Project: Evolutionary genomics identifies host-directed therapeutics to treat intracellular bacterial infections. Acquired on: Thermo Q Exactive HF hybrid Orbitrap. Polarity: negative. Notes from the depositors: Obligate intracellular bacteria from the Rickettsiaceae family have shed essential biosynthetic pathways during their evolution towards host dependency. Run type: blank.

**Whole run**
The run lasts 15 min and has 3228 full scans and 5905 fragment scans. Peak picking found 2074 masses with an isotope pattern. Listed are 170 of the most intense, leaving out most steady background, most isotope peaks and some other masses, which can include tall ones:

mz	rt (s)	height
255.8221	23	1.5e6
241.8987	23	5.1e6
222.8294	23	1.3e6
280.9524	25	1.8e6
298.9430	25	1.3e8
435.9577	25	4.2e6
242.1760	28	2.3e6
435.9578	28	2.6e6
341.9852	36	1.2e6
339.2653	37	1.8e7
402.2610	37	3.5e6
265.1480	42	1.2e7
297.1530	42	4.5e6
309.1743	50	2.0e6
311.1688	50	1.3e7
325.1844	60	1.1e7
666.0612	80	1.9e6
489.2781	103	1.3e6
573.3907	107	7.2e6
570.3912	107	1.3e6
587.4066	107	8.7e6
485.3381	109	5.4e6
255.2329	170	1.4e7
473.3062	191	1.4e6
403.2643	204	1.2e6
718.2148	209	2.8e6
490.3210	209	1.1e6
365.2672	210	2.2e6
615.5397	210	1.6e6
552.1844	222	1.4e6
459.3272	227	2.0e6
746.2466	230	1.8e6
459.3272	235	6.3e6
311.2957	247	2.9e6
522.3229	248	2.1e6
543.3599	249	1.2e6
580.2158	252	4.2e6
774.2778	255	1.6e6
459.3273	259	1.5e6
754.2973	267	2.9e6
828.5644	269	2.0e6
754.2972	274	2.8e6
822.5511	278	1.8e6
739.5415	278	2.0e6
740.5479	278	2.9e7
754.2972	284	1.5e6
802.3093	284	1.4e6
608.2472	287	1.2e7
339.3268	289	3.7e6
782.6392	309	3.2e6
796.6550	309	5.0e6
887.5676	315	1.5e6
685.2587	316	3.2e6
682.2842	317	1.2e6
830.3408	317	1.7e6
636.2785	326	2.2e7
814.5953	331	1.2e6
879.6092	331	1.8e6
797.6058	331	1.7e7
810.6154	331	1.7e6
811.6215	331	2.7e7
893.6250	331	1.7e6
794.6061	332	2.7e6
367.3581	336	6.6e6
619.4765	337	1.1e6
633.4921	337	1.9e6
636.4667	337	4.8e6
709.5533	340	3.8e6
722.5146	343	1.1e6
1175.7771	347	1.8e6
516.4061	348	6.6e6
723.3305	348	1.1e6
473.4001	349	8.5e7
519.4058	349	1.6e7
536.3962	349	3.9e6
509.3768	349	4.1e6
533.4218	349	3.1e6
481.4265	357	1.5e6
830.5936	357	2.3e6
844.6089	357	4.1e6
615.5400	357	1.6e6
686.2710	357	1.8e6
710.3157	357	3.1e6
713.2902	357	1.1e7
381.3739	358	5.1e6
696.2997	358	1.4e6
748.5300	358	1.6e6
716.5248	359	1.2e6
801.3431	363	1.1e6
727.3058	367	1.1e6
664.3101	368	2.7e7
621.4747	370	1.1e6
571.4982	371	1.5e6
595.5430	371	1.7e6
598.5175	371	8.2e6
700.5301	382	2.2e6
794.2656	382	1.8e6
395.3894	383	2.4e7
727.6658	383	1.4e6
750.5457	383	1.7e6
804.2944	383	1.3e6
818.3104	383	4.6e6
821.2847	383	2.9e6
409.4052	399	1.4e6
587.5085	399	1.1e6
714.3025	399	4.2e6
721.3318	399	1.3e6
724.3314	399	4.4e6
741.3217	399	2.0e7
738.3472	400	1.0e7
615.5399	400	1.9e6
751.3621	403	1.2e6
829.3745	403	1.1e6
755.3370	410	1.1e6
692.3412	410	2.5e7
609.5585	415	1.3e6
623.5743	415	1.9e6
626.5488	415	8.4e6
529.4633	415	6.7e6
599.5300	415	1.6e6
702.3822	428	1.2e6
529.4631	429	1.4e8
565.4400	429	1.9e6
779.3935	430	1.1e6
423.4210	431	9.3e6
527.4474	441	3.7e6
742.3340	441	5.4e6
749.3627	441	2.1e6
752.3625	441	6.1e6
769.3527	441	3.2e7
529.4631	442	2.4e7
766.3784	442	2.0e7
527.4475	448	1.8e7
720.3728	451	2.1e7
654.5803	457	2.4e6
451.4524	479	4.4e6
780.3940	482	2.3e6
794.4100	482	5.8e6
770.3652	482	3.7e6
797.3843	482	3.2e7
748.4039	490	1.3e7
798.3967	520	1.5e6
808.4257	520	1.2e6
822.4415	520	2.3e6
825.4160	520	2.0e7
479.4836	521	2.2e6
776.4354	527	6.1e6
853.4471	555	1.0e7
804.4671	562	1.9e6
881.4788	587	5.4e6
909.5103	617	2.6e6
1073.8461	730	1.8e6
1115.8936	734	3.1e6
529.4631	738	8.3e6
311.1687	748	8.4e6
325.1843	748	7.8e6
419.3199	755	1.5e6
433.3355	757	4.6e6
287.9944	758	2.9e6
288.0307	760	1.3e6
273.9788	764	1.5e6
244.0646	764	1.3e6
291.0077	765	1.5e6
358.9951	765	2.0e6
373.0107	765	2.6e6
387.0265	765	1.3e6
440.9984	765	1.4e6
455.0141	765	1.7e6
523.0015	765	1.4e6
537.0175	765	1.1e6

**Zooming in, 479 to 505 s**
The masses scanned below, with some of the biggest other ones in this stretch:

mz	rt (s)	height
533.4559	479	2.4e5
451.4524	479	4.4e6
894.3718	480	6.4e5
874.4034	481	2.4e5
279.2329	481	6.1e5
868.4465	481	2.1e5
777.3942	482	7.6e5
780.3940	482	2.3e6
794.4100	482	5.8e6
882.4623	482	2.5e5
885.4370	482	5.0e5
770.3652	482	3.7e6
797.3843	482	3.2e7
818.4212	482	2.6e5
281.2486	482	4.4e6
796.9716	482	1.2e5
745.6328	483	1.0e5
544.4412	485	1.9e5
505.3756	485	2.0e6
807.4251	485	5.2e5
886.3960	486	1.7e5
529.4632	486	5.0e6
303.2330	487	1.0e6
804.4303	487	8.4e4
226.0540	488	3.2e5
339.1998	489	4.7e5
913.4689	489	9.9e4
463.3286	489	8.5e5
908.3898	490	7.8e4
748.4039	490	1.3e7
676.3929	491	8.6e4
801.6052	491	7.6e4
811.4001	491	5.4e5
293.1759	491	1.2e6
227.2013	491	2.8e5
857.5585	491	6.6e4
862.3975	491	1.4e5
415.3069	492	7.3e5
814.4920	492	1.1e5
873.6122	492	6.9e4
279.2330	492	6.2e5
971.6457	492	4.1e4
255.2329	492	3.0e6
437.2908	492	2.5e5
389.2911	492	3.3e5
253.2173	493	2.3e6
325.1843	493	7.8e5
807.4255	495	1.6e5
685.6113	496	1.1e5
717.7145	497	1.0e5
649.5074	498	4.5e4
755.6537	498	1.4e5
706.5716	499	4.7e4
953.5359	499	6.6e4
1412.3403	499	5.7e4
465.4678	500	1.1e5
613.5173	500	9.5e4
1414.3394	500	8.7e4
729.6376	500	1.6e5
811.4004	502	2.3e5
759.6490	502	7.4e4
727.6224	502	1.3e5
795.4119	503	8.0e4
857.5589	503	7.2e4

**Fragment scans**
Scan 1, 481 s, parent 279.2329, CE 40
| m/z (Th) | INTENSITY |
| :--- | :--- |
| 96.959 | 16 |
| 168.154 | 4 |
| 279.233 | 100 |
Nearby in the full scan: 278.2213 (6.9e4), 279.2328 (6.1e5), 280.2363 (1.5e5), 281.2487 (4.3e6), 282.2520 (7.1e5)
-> Best ion formula, uncertain: C18H31O2-. May be an in-source fragment.

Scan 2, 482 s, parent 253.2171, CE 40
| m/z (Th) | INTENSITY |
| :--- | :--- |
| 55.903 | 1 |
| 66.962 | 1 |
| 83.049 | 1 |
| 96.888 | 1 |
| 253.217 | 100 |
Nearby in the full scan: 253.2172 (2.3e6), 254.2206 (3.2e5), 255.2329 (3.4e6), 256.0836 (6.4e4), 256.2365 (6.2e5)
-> Best ion formula, uncertain: C16H29O2-.

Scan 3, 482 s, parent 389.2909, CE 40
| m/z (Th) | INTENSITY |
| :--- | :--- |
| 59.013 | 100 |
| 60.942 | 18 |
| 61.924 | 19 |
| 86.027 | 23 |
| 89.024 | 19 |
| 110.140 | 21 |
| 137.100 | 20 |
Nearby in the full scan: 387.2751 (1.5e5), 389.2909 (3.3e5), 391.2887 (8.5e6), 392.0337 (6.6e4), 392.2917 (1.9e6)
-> Best ion formula, uncertain: C21H41O6-.

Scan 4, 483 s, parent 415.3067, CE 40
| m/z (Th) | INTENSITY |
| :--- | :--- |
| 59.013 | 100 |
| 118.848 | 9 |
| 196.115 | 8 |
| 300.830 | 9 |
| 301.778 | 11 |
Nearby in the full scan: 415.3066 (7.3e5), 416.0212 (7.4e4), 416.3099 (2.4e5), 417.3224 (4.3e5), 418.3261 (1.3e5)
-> Best ion formula, uncertain: C23H43O6-.

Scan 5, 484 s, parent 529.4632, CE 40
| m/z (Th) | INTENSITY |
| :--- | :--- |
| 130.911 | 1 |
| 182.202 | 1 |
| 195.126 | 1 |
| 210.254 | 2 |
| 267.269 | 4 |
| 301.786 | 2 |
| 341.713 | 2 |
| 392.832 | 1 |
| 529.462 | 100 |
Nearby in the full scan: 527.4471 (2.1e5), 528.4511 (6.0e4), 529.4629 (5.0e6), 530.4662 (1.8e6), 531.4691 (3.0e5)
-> Best ion formula, uncertain: C35H61O3-. A better scan would help confirm this.

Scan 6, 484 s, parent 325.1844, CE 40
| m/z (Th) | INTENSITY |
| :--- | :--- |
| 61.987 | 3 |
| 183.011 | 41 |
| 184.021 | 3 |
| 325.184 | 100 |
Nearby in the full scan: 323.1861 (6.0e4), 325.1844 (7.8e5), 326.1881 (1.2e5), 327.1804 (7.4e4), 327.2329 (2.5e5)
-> C18H29O3S-; most likely C18H30O3S as [M-H]-. No structure assigned. A better scan would help confirm this.
Candidates for C18H30O3S [M-H]-, with the chance of each: 4-dodecan-3-ylbenzenesulfonic acid, CCCCCCCCCC(CC)c1ccc(S(=O)(=O)O)cc1 (0.16) | 4-dodecan-6-ylbenzenesulfonic acid, CCCCCCC(CCCCC)c1ccc(S(=O)(=O)O)cc1 (0.11) | 4-dodecan-2-ylbenzenesulfonic acid, CCCCCCCCCCC(C)c1ccc(S(=O)(=O)O)cc1 (0.06) | Dodecylbenzenesulfonic acid, CCCCCCCCCCCCc1ccc(S(=O)(=O)O)cc1 (0.05) | something else (0.62)
Peaks: 183.011: C8H7O3S- | 325.184: C18H29O3S- (precursor)

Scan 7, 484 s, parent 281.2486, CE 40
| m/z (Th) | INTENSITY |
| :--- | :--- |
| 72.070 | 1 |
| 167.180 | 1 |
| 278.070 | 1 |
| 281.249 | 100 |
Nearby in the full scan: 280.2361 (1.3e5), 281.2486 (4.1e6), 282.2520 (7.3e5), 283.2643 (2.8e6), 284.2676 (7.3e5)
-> Best ion formula, uncertain: C18H33O2-.

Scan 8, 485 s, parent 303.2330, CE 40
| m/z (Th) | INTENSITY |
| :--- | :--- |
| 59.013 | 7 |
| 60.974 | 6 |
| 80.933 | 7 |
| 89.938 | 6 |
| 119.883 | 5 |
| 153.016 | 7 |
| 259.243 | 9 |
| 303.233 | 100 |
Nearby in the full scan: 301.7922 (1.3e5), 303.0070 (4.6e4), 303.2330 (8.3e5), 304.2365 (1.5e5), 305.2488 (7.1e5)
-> Best ion formula, uncertain: C20H31O2-.

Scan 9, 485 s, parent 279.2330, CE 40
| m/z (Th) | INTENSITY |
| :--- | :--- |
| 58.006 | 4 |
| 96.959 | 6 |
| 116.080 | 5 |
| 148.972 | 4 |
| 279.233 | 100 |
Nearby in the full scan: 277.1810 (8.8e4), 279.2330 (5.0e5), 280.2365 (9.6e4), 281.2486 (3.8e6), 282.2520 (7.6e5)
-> Best ion formula, uncertain: C18H31O2-. A better scan would help confirm this.

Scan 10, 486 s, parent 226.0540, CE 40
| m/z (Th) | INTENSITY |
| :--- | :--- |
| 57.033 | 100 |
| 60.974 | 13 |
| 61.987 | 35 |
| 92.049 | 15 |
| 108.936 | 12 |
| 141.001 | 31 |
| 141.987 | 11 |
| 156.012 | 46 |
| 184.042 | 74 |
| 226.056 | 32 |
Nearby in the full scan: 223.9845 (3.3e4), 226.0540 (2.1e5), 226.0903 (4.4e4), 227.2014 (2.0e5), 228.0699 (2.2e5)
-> Best ion formula, uncertain: C10H12NO3S-. The call may need more than this one scan.

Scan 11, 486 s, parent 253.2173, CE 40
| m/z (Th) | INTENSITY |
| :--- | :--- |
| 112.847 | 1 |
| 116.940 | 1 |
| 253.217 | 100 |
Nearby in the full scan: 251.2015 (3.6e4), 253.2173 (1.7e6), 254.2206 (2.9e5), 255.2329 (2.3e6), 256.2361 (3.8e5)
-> Best ion formula, uncertain: C16H29O2-. A better scan would help confirm this.

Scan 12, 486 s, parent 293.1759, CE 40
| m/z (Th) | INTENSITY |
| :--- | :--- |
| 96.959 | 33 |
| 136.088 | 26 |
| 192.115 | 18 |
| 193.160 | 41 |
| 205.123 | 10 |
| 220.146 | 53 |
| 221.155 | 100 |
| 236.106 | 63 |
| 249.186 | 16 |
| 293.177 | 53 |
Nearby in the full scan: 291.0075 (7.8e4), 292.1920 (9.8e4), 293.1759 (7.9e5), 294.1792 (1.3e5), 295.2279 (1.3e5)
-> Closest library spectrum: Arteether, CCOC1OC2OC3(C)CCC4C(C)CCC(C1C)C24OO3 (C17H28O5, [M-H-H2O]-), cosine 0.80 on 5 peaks; too weak to name it. Formula candidates: C17H25O4-, score 0.89. If C17H25O4-: assigned product ions: 249.186 C16H25O2-, 221.155 C14H21O2-, 205.123 C13H17O2-, 193.160 C13H21O-. Neutral losses: CO2 to 249.186.

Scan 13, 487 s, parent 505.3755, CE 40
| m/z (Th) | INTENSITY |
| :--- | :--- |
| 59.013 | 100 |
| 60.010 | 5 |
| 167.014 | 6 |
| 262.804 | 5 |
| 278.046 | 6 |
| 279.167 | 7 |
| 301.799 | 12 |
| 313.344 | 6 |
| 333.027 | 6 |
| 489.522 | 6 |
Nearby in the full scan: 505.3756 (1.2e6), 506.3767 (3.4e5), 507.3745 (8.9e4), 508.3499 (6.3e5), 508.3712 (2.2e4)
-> Best ion formula, uncertain: C27H53O8-. A better scan would help confirm this.

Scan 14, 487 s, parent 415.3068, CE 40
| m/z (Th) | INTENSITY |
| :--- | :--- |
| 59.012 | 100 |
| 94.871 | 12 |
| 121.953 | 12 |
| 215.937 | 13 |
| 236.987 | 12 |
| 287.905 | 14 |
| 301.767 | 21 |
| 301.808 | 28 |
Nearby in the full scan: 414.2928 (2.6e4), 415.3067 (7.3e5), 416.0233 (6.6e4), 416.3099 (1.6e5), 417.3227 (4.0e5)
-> Best ion formula, uncertain: C23H43O6-. A better scan would help confirm this. Much of the strong signal is not assigned to this ion.

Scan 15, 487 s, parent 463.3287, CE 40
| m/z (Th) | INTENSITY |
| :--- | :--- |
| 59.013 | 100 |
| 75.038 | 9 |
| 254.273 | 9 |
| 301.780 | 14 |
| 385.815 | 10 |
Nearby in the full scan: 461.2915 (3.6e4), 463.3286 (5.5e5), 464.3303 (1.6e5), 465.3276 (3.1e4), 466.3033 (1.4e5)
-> Best ion formula, uncertain: C24H47O8-. A better scan would help confirm this.

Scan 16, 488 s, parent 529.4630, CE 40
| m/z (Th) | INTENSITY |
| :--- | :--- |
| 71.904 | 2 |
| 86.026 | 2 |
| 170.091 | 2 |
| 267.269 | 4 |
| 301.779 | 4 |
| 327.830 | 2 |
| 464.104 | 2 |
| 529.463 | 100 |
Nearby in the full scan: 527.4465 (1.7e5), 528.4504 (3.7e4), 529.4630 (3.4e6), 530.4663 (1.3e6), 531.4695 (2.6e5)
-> Best ion formula, uncertain: C35H61O3-.

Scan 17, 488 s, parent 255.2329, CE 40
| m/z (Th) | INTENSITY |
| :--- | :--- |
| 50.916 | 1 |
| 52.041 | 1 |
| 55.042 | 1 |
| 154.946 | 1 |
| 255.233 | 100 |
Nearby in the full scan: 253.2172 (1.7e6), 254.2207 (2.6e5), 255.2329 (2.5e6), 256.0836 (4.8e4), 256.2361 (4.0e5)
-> Best ion formula, uncertain: C16H31O2-.

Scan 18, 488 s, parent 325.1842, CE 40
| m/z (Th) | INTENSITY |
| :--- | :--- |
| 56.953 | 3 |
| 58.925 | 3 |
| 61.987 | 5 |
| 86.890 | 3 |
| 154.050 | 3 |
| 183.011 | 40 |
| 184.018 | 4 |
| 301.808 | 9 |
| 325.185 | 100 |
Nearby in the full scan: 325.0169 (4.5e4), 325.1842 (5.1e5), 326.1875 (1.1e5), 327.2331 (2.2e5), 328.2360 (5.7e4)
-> Best ion formula, uncertain: C18H29O3S-.
Peaks: 183.011: C8H7O3S- | 325.185: C18H29O3S- (precursor)

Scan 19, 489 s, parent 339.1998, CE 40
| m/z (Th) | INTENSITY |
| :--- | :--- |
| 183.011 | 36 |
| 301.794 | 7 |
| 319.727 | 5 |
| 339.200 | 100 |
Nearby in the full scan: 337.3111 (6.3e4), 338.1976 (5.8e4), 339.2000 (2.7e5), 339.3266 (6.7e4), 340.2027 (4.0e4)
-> Best ion formula, uncertain: C19H31O3S-.
Candidates for C19H32O3S [M-H]-, with the chance of each: 4-tridecan-3-ylbenzenesulfonic acid, CCCCCCCCCCC(CC)c1ccc(S(=O)(=O)O)cc1 (0.09) | 4-(5-methyldodecan-3-yl)benzenesulfonic acid, CCCCCCCC(C)CC(CC)c1ccc(S(=O)(=O)O)cc1 (0.04) | something else (0.87)
Peaks: 183.011: C8H7O3S- | 339.200: C19H31O3S- (precursor)

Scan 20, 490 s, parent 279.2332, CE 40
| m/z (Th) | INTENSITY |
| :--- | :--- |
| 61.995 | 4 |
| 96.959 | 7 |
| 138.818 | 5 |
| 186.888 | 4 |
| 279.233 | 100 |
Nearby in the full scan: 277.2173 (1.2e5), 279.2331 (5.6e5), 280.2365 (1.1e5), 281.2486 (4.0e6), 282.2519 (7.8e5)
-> Best ion formula, uncertain: C18H31O2-. A better scan would help confirm this.

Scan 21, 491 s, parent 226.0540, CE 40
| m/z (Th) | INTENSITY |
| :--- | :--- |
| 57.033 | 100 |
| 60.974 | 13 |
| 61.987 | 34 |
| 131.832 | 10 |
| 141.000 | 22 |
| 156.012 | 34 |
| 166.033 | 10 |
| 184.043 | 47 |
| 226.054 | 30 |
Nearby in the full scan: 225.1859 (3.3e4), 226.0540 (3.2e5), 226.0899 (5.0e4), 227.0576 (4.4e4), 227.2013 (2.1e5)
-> Best ion formula, uncertain: C10H12NO3S-. The call may need more than this one scan.

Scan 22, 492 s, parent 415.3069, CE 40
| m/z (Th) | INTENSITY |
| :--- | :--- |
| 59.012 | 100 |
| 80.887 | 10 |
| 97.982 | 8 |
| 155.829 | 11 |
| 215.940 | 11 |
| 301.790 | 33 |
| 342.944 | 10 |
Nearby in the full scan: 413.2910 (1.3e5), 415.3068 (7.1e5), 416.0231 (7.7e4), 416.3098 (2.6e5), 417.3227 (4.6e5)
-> Best ion formula, uncertain: C23H43O6-. A better scan would help confirm this.

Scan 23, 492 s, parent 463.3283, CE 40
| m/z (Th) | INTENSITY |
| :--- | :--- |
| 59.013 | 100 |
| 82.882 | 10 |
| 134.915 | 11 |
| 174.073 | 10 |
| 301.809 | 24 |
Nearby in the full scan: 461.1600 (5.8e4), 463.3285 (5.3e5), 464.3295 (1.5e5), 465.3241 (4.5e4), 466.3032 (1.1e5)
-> Best ion formula, uncertain: C24H47O8-. A better scan would help confirm this.

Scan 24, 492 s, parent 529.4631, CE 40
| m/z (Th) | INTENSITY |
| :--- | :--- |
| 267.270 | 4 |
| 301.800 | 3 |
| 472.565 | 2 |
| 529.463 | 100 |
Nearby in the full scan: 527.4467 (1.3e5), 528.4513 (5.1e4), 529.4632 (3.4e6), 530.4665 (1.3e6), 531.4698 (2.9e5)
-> Best ion formula, uncertain: C35H61O3-.

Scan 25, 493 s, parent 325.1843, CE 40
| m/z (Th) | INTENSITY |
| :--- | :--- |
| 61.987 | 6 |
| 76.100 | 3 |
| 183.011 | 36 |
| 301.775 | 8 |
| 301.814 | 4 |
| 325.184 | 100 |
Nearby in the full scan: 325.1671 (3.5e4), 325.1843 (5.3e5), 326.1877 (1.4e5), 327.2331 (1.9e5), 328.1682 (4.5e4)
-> Best ion formula, uncertain: C18H29O3S-.
Peaks: 183.011: C8H7O3S- | 325.184: C18H29O3S- (precursor)

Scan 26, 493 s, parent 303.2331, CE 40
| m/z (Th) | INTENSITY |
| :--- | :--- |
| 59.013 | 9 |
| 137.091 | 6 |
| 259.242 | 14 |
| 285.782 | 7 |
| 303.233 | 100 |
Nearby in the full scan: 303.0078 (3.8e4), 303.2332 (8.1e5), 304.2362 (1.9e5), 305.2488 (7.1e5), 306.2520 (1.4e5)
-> C20H31O2-; most likely C20H32O2 as [M-H]-. No structure assigned.

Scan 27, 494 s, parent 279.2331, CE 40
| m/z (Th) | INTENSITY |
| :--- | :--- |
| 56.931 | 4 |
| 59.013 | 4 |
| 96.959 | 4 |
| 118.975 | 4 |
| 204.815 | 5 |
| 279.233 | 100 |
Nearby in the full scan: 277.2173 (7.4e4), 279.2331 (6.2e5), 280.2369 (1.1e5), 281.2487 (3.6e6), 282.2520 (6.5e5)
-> Best ion formula, uncertain: C18H31O2-.

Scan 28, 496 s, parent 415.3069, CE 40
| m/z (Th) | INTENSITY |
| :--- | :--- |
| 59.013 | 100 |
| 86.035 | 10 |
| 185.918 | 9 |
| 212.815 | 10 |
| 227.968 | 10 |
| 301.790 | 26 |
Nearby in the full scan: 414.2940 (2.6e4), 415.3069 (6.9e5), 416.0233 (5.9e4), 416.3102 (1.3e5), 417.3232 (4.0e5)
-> Best ion formula, uncertain: C23H43O6-. A better scan would help confirm this.

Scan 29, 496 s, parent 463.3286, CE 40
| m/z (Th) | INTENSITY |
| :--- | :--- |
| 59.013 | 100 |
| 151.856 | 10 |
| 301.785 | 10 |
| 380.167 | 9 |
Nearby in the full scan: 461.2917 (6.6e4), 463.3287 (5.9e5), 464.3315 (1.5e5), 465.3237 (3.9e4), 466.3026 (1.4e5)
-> Best ion formula, uncertain: C24H47O8-. A better scan would help confirm this.

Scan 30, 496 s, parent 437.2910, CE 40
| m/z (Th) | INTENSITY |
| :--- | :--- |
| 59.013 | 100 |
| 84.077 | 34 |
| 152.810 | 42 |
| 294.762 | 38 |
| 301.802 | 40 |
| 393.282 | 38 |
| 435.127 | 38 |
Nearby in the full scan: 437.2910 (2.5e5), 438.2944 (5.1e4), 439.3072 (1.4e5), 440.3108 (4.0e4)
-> Best ion formula, uncertain: C25H41O6-. A better scan would help confirm this. Much of the strong signal is not assigned to this ion.

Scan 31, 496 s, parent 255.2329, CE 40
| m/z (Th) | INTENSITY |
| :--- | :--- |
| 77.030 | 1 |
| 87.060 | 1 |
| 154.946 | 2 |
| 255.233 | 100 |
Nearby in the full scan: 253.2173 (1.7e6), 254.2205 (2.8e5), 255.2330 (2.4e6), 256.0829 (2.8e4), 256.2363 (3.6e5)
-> Best ion formula, uncertain: C16H31O2-.

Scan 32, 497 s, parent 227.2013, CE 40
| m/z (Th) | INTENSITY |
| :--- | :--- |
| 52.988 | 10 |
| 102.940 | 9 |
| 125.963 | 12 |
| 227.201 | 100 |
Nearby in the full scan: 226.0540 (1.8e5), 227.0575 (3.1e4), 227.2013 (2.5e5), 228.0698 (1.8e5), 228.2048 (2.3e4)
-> Best ion formula, uncertain: C14H27O2-. A better scan would help confirm this.

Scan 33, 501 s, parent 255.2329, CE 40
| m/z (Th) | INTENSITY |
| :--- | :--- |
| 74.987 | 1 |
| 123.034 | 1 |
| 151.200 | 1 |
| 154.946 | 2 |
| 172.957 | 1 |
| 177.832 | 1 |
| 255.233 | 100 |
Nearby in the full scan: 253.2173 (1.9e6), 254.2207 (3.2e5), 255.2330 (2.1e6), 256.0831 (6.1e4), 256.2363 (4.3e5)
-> Best ion formula, uncertain: C16H31O2-.

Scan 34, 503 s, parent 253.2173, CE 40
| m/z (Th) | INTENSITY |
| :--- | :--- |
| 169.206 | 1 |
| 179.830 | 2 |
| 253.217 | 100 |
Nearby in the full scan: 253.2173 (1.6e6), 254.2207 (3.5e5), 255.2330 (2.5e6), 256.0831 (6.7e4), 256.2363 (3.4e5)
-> Best ion formula, uncertain: C16H29O2-. A better scan would help confirm this.

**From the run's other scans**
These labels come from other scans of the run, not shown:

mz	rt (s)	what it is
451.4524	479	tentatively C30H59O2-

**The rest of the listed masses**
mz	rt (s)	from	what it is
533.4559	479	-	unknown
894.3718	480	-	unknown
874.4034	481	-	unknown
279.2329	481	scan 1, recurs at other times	tentatively C18H31O2- (perhaps background, or a peak's tail)
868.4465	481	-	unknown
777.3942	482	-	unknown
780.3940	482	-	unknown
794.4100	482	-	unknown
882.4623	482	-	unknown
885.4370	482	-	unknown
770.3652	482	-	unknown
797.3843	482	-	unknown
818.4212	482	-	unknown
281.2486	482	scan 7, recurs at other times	tentatively C18H33O2- (perhaps background, or a peak's tail)
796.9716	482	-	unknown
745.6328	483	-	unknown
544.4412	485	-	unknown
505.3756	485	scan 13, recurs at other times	tentatively C27H53O8- (perhaps background, or a peak's tail)
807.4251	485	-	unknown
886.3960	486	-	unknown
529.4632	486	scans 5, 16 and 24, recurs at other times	tentatively C35H61O3- (perhaps background, or a peak's tail)
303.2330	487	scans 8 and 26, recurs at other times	probably C20H32O2 [M-H]- (perhaps background, or a peak's tail)
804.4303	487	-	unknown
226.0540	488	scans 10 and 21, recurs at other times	tentatively C10H12NO3S- (perhaps background, or a peak's tail)
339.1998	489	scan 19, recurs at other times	tentatively C19H31O3S- (perhaps background, or a peak's tail)
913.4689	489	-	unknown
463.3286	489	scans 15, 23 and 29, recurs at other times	tentatively C24H47O8- (perhaps background, or a peak's tail)
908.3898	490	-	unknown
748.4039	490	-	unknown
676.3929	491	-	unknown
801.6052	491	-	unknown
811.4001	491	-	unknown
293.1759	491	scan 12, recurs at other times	unknown (perhaps background, or a peak's tail)
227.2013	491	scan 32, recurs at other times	tentatively C14H27O2- (perhaps background, or a peak's tail)
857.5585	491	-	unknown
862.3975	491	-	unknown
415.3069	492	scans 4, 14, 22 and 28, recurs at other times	tentatively C23H43O6- (perhaps background, or a peak's tail)
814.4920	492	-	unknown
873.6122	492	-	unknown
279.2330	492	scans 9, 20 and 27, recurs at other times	tentatively C18H31O2- (perhaps background, or a peak's tail)
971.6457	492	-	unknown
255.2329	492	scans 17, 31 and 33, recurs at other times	tentatively C16H31O2- (perhaps background, or a peak's tail)
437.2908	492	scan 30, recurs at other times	tentatively C25H41O6- (the spectrum may be mixed) (perhaps background, or a peak's tail)
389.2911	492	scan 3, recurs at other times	tentatively C21H41O6- (perhaps background, or a peak's tail)
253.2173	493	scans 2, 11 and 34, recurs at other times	tentatively C16H29O2- (perhaps background, or a peak's tail)
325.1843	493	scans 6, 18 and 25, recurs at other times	probably C18H30O3S [M-H]- (perhaps background, or a peak's tail)
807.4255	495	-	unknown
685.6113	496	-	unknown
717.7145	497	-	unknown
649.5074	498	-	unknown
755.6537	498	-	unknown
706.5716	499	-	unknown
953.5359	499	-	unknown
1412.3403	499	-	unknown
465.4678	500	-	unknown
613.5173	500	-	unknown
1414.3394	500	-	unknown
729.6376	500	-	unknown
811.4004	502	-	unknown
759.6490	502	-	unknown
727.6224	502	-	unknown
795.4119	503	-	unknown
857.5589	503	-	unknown